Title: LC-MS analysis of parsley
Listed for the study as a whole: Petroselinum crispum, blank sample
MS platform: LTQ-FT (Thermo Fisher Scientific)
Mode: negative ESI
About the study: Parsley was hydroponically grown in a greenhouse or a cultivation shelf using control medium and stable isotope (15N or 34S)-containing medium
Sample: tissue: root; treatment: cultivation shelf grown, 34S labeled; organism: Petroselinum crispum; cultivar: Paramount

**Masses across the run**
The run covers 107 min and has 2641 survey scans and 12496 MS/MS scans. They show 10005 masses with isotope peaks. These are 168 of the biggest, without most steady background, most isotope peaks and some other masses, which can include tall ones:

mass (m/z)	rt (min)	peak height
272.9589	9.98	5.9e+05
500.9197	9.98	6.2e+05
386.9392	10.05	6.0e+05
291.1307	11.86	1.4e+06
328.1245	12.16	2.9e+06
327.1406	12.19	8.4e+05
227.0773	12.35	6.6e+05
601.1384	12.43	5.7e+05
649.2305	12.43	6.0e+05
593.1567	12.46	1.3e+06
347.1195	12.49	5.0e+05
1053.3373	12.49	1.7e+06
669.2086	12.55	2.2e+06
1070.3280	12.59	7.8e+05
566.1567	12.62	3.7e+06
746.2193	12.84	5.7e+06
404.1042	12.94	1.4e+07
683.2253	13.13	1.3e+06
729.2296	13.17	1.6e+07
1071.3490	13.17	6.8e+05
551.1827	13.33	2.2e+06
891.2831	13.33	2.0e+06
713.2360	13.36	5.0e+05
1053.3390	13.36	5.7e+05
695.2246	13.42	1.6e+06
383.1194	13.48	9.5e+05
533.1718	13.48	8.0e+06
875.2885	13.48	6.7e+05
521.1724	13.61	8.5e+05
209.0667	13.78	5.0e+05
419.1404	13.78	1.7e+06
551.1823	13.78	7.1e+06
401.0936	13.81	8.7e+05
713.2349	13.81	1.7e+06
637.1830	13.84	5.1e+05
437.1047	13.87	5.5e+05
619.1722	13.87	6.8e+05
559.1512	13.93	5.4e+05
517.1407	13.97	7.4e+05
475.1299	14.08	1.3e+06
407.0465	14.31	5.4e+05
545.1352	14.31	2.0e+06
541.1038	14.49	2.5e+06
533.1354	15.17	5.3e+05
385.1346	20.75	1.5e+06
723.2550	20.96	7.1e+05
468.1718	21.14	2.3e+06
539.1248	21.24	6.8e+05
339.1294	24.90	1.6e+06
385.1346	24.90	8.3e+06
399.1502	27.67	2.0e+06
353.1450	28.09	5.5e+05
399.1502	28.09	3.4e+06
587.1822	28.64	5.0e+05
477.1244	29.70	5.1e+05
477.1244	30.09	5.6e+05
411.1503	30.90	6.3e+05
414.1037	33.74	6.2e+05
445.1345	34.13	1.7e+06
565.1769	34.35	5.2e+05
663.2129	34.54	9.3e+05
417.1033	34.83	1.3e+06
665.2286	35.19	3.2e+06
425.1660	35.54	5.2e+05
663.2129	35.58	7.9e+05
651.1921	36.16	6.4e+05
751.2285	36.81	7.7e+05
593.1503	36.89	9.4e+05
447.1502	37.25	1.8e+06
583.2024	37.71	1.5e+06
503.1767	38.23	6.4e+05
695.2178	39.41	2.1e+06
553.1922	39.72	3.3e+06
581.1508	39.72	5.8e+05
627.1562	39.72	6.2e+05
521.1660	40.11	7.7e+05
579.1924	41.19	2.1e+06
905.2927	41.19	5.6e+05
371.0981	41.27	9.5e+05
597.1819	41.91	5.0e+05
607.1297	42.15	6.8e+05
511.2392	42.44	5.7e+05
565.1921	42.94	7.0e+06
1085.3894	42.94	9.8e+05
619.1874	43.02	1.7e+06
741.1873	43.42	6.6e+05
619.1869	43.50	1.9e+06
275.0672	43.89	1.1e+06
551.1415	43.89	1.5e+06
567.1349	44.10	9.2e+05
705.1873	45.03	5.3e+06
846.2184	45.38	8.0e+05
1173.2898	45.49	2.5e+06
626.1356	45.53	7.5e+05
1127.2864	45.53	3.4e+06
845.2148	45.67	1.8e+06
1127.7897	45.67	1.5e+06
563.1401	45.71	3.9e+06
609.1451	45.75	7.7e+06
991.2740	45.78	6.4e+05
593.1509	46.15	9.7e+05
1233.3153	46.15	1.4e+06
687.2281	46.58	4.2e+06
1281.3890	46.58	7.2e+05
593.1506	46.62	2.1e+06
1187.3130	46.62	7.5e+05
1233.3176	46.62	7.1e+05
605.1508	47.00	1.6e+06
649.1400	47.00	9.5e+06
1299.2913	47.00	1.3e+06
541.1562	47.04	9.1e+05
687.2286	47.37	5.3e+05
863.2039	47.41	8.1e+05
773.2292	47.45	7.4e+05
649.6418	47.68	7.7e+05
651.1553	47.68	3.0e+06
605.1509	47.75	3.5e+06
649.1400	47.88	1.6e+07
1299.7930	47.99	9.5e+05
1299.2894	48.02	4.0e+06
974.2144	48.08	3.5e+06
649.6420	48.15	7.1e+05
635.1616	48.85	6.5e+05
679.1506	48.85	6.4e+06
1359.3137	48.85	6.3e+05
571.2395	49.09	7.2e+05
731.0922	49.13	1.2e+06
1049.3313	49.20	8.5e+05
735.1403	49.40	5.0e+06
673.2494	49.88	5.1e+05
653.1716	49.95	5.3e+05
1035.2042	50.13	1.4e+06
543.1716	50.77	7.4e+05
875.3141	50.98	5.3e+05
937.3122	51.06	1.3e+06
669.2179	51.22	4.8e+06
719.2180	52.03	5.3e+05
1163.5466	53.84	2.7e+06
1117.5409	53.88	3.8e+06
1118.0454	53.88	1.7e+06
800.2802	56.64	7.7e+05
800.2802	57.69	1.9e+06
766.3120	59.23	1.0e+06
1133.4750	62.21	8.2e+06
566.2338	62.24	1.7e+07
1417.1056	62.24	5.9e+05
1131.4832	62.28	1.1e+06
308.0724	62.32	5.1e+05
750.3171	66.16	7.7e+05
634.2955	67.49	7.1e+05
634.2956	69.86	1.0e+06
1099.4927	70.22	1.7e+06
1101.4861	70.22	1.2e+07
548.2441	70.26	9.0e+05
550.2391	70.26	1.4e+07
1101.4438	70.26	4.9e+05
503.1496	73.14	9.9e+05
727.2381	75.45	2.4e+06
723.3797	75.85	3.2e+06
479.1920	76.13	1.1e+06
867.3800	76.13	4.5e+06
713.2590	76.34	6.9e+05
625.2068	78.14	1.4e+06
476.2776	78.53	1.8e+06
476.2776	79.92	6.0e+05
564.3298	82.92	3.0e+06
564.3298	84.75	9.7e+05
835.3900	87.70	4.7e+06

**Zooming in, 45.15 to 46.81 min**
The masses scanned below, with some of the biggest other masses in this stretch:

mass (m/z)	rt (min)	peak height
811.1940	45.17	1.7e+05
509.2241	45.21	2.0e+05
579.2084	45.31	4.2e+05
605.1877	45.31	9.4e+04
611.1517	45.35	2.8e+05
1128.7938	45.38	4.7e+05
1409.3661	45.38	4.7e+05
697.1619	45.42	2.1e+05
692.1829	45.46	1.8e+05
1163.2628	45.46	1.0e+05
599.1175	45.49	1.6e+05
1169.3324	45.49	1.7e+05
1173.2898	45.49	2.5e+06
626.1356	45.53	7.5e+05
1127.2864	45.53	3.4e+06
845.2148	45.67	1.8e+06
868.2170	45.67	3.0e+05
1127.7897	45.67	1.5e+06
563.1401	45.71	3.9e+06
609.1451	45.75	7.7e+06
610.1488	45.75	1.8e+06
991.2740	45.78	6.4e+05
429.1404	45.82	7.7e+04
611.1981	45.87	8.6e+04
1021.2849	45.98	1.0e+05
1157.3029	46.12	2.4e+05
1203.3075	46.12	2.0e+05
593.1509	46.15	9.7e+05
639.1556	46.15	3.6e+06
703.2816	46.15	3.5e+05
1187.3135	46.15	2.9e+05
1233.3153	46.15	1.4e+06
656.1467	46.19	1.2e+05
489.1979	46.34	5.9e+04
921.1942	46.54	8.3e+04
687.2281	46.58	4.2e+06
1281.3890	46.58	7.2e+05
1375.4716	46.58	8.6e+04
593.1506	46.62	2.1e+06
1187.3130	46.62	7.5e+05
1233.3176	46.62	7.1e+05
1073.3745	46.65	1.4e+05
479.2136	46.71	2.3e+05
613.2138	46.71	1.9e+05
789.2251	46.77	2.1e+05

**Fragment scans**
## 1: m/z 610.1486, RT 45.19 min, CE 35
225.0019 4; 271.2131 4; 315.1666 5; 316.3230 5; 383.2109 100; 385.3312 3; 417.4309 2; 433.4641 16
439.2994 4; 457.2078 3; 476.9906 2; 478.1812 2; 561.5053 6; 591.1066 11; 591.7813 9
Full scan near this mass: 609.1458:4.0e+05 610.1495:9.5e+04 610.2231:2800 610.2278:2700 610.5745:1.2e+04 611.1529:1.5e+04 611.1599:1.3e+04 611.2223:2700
The ion is C27H29O16-. What was isolated is the M+1 isotope of that ion.

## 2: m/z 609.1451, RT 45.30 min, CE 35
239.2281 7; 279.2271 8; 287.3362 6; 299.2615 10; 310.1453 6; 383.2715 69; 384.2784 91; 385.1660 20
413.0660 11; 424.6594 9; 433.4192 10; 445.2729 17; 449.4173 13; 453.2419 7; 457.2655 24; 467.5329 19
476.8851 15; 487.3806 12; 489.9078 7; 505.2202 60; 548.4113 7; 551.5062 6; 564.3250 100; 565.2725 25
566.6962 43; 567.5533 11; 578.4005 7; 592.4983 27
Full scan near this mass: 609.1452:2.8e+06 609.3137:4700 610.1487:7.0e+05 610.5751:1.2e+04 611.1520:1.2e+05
Fragments: 413.0660 C24H13O7-, 385.1660 C22H25O6-. Tentative composition C27H29O16-. Much of the strong signal is not assigned to this ion.

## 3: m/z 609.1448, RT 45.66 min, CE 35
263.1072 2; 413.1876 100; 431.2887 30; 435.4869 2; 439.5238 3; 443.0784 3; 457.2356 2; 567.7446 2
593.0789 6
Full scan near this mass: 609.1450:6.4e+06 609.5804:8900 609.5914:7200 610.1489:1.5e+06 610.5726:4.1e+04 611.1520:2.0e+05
Tentative composition C27H29O16-. A better scan would help confirm this. Much of the strong signal is not assigned to this ion.

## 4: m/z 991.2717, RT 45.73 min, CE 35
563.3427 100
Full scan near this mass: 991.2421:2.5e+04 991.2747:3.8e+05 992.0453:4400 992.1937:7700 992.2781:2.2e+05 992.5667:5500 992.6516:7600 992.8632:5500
Tentative composition C45H51O25-. A better scan would help confirm this.

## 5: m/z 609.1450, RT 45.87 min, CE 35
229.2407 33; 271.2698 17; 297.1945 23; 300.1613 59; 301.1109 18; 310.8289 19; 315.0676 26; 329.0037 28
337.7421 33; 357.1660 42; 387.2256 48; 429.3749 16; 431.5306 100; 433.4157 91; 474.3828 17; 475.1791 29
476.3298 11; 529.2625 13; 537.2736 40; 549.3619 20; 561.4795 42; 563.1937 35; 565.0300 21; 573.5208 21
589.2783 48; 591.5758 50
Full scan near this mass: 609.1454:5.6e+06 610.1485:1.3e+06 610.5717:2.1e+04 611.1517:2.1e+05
Tentative composition C27H29O16-. A better scan would help confirm this. Much of the strong signal is not assigned to this ion.

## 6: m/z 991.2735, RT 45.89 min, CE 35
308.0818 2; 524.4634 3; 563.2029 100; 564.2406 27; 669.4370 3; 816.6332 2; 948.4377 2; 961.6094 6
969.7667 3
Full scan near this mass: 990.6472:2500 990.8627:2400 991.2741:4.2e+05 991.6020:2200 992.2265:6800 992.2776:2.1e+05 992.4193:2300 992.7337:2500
Tentative composition C45H51O25-. A better scan would help confirm this.

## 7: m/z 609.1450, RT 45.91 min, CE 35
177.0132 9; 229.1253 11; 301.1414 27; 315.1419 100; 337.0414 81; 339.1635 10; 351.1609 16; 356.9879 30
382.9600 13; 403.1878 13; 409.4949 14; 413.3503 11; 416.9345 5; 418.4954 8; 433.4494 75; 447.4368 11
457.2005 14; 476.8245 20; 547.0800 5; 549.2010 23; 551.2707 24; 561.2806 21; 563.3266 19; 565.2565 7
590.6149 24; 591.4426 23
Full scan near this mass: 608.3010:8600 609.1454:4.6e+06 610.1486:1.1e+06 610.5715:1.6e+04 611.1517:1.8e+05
Tentative composition C27H29O16-. A better scan would help confirm this. Much of the strong signal is not assigned to this ion.

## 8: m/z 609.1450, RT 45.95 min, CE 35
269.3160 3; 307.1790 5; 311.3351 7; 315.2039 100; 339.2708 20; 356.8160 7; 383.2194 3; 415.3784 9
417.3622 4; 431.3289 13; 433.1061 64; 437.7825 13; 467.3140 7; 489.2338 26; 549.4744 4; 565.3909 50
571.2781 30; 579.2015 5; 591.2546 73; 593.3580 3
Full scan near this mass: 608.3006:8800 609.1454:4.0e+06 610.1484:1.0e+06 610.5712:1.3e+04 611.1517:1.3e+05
Tentative composition C27H29O16-. Much of the strong signal is not assigned to this ion.

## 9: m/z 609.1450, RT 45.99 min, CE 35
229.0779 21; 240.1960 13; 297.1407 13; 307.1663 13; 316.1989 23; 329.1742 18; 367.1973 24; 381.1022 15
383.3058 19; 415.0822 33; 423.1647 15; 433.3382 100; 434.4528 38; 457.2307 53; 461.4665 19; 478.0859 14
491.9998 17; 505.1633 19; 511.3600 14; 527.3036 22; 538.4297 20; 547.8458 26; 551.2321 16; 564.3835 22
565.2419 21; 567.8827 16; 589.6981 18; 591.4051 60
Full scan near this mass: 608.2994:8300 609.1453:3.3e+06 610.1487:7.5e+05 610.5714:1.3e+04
Fragments: 415.0822 C24H15O7-, 381.1022 C14H21O12-. Tentative composition C27H29O16-. Much of the strong signal is not assigned to this ion.

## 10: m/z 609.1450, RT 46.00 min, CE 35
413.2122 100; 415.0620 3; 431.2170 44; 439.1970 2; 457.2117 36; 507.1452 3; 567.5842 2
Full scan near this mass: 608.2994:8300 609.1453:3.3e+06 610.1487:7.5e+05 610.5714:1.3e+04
Tentative composition C27H29O16-. A better scan would help confirm this. Much of the strong signal is not assigned to this ion.

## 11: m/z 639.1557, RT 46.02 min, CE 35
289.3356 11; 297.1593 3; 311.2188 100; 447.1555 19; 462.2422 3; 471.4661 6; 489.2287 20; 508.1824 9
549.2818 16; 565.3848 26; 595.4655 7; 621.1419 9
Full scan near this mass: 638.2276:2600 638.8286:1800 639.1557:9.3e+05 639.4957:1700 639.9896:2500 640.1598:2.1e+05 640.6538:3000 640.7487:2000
Tentative composition C28H31O17-. A better scan would help confirm this. Much of the strong signal is not assigned to this ion.

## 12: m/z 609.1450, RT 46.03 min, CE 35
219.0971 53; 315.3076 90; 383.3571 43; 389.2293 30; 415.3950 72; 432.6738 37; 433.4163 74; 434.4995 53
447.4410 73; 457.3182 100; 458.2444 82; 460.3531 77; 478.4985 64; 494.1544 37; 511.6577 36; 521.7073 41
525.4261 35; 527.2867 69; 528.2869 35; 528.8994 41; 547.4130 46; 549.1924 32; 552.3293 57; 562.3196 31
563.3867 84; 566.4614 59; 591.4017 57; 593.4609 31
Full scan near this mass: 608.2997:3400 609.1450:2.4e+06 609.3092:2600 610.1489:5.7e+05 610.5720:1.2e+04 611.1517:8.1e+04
Tentative composition C27H29O16-. Much of the strong signal is not assigned to this ion.

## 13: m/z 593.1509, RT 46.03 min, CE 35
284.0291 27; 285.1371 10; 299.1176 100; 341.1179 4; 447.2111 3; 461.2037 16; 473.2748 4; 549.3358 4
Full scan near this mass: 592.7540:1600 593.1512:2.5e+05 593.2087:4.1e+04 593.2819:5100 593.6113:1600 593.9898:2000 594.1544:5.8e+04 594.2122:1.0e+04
Comes out with scan 11, and the two masses fit one molecule, C27H30O15, as [M+HCOO]- there and [M-H]- here. That would make the ion C27H29O15-.

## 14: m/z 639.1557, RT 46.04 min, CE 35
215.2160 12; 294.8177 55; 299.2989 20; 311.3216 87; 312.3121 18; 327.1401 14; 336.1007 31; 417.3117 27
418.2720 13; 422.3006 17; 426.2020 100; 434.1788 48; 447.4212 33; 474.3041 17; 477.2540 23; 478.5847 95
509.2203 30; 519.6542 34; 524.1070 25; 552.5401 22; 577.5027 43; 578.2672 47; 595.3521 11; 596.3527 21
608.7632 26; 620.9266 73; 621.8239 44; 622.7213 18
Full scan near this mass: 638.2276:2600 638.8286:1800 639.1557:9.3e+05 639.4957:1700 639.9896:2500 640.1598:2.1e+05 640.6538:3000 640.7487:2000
Tentative composition C28H31O17-. This ion alone may not settle the call. Much of the strong signal is not assigned to this ion.

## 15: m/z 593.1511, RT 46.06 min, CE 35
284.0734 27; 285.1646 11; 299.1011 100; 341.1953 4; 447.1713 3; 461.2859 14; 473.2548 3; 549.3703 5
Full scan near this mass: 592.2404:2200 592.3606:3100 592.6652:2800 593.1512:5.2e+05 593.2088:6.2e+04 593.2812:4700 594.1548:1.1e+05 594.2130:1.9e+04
Elutes with scan 11, and together they fit one molecule, C27H30O15, as [M+HCOO]- there and [M-H]- here. The ion is then C27H29O15-.

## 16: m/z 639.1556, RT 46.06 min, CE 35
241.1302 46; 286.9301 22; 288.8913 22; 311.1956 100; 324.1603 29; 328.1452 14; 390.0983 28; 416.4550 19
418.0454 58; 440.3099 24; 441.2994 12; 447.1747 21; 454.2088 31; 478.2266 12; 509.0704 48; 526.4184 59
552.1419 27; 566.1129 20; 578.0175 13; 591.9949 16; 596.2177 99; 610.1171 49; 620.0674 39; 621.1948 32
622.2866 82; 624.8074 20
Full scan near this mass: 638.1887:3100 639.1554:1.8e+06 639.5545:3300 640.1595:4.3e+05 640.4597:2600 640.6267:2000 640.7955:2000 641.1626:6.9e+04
Tentative composition C28H31O17-. A better scan would help confirm this. Much of the strong signal is not assigned to this ion.

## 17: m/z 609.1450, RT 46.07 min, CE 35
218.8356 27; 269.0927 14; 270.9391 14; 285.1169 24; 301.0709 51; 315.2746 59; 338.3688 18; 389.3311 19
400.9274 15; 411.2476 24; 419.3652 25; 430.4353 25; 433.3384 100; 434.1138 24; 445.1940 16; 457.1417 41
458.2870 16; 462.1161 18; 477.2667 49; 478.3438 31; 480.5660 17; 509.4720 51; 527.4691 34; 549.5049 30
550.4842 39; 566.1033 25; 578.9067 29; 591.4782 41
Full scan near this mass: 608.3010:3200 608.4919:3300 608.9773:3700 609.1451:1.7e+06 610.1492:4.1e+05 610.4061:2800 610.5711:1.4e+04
Tentative composition C27H29O16-. Much of the strong signal is not assigned to this ion.

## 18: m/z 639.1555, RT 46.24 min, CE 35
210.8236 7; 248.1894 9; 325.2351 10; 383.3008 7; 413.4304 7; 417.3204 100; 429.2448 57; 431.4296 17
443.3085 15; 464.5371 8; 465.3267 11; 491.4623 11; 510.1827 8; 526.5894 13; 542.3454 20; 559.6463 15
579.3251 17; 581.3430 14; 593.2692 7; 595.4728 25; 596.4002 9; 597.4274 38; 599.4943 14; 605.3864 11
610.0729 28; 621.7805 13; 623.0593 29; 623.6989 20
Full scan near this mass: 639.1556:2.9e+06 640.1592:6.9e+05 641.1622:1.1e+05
Tentative composition C28H31O17-. Much of the strong signal is not assigned to this ion.

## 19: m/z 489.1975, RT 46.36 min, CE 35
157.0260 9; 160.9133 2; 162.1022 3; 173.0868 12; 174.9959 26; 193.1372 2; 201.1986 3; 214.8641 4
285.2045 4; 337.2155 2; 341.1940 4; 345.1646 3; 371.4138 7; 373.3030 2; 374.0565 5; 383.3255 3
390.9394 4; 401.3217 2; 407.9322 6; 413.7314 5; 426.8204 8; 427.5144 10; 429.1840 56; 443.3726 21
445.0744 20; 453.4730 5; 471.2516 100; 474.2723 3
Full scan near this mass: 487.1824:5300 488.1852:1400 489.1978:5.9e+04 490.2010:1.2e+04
Tentative composition C22H33O12-. A better scan would help confirm this. Much of the strong signal is not assigned to this ion.

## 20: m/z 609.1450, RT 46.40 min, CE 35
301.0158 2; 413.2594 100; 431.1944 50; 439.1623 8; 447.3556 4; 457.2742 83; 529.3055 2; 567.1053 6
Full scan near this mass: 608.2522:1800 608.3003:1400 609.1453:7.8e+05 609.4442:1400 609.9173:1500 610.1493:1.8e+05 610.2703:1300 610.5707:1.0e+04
The ion is C27H29O16-. A better scan would help confirm this. Much of the strong signal is not assigned to this ion.

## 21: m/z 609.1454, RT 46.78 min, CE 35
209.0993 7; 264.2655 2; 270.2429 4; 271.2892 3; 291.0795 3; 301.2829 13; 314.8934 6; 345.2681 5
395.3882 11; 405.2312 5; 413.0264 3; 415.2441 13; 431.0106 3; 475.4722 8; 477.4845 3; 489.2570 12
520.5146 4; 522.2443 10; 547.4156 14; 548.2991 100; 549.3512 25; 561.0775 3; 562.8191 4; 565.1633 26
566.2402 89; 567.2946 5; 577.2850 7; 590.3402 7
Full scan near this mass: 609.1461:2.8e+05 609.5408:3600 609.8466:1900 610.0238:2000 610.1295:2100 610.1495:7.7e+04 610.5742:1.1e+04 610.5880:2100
Tentative composition C27H29O16-. Much of the strong signal is not assigned to this ion.

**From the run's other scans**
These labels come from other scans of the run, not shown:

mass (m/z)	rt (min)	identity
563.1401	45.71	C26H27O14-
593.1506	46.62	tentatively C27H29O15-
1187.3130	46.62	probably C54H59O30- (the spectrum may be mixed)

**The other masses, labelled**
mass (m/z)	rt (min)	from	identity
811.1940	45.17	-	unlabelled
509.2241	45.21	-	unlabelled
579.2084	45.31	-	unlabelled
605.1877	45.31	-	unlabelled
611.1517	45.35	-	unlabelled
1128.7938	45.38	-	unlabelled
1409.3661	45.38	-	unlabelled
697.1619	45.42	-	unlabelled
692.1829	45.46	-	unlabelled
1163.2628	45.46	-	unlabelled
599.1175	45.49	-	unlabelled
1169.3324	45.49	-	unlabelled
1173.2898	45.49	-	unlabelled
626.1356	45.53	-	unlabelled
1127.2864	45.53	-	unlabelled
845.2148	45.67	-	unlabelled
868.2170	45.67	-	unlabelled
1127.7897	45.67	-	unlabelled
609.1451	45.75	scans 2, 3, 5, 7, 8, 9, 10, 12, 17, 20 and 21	tentatively C27H29O16- (the spectrum may be mixed)
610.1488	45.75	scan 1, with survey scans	probably an isotope peak of 609.1451
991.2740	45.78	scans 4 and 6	tentatively C45H51O25-
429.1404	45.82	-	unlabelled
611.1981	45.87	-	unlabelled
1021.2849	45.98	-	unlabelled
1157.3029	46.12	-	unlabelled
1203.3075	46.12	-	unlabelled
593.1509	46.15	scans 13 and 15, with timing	probably [M-H]- of the molecule that gives 639.1556 (tentatively C27H30O15)
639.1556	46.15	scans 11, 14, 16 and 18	tentatively C28H31O17- (the spectrum may be mixed), which with 593.1509 and 656.1467 fits [M+HCOO]- of C27H30O15
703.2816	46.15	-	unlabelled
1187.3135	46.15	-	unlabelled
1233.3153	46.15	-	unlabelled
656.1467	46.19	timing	probably [M+NO3]- of the molecule that gives 639.1556 (tentatively C27H30O15)
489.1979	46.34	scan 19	tentatively C22H33O12- (the spectrum may be mixed)
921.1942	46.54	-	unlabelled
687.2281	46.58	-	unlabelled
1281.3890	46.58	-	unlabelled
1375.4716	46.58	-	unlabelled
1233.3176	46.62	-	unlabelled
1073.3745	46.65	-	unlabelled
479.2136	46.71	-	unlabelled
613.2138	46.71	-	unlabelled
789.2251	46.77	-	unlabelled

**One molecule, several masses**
- At 46.15 min, 3 masses probably come from one molecule, C27H30O15: 639.1556 [M+HCOO]-, 593.1509 [M-H]- and 656.1467 [M+NO3]-.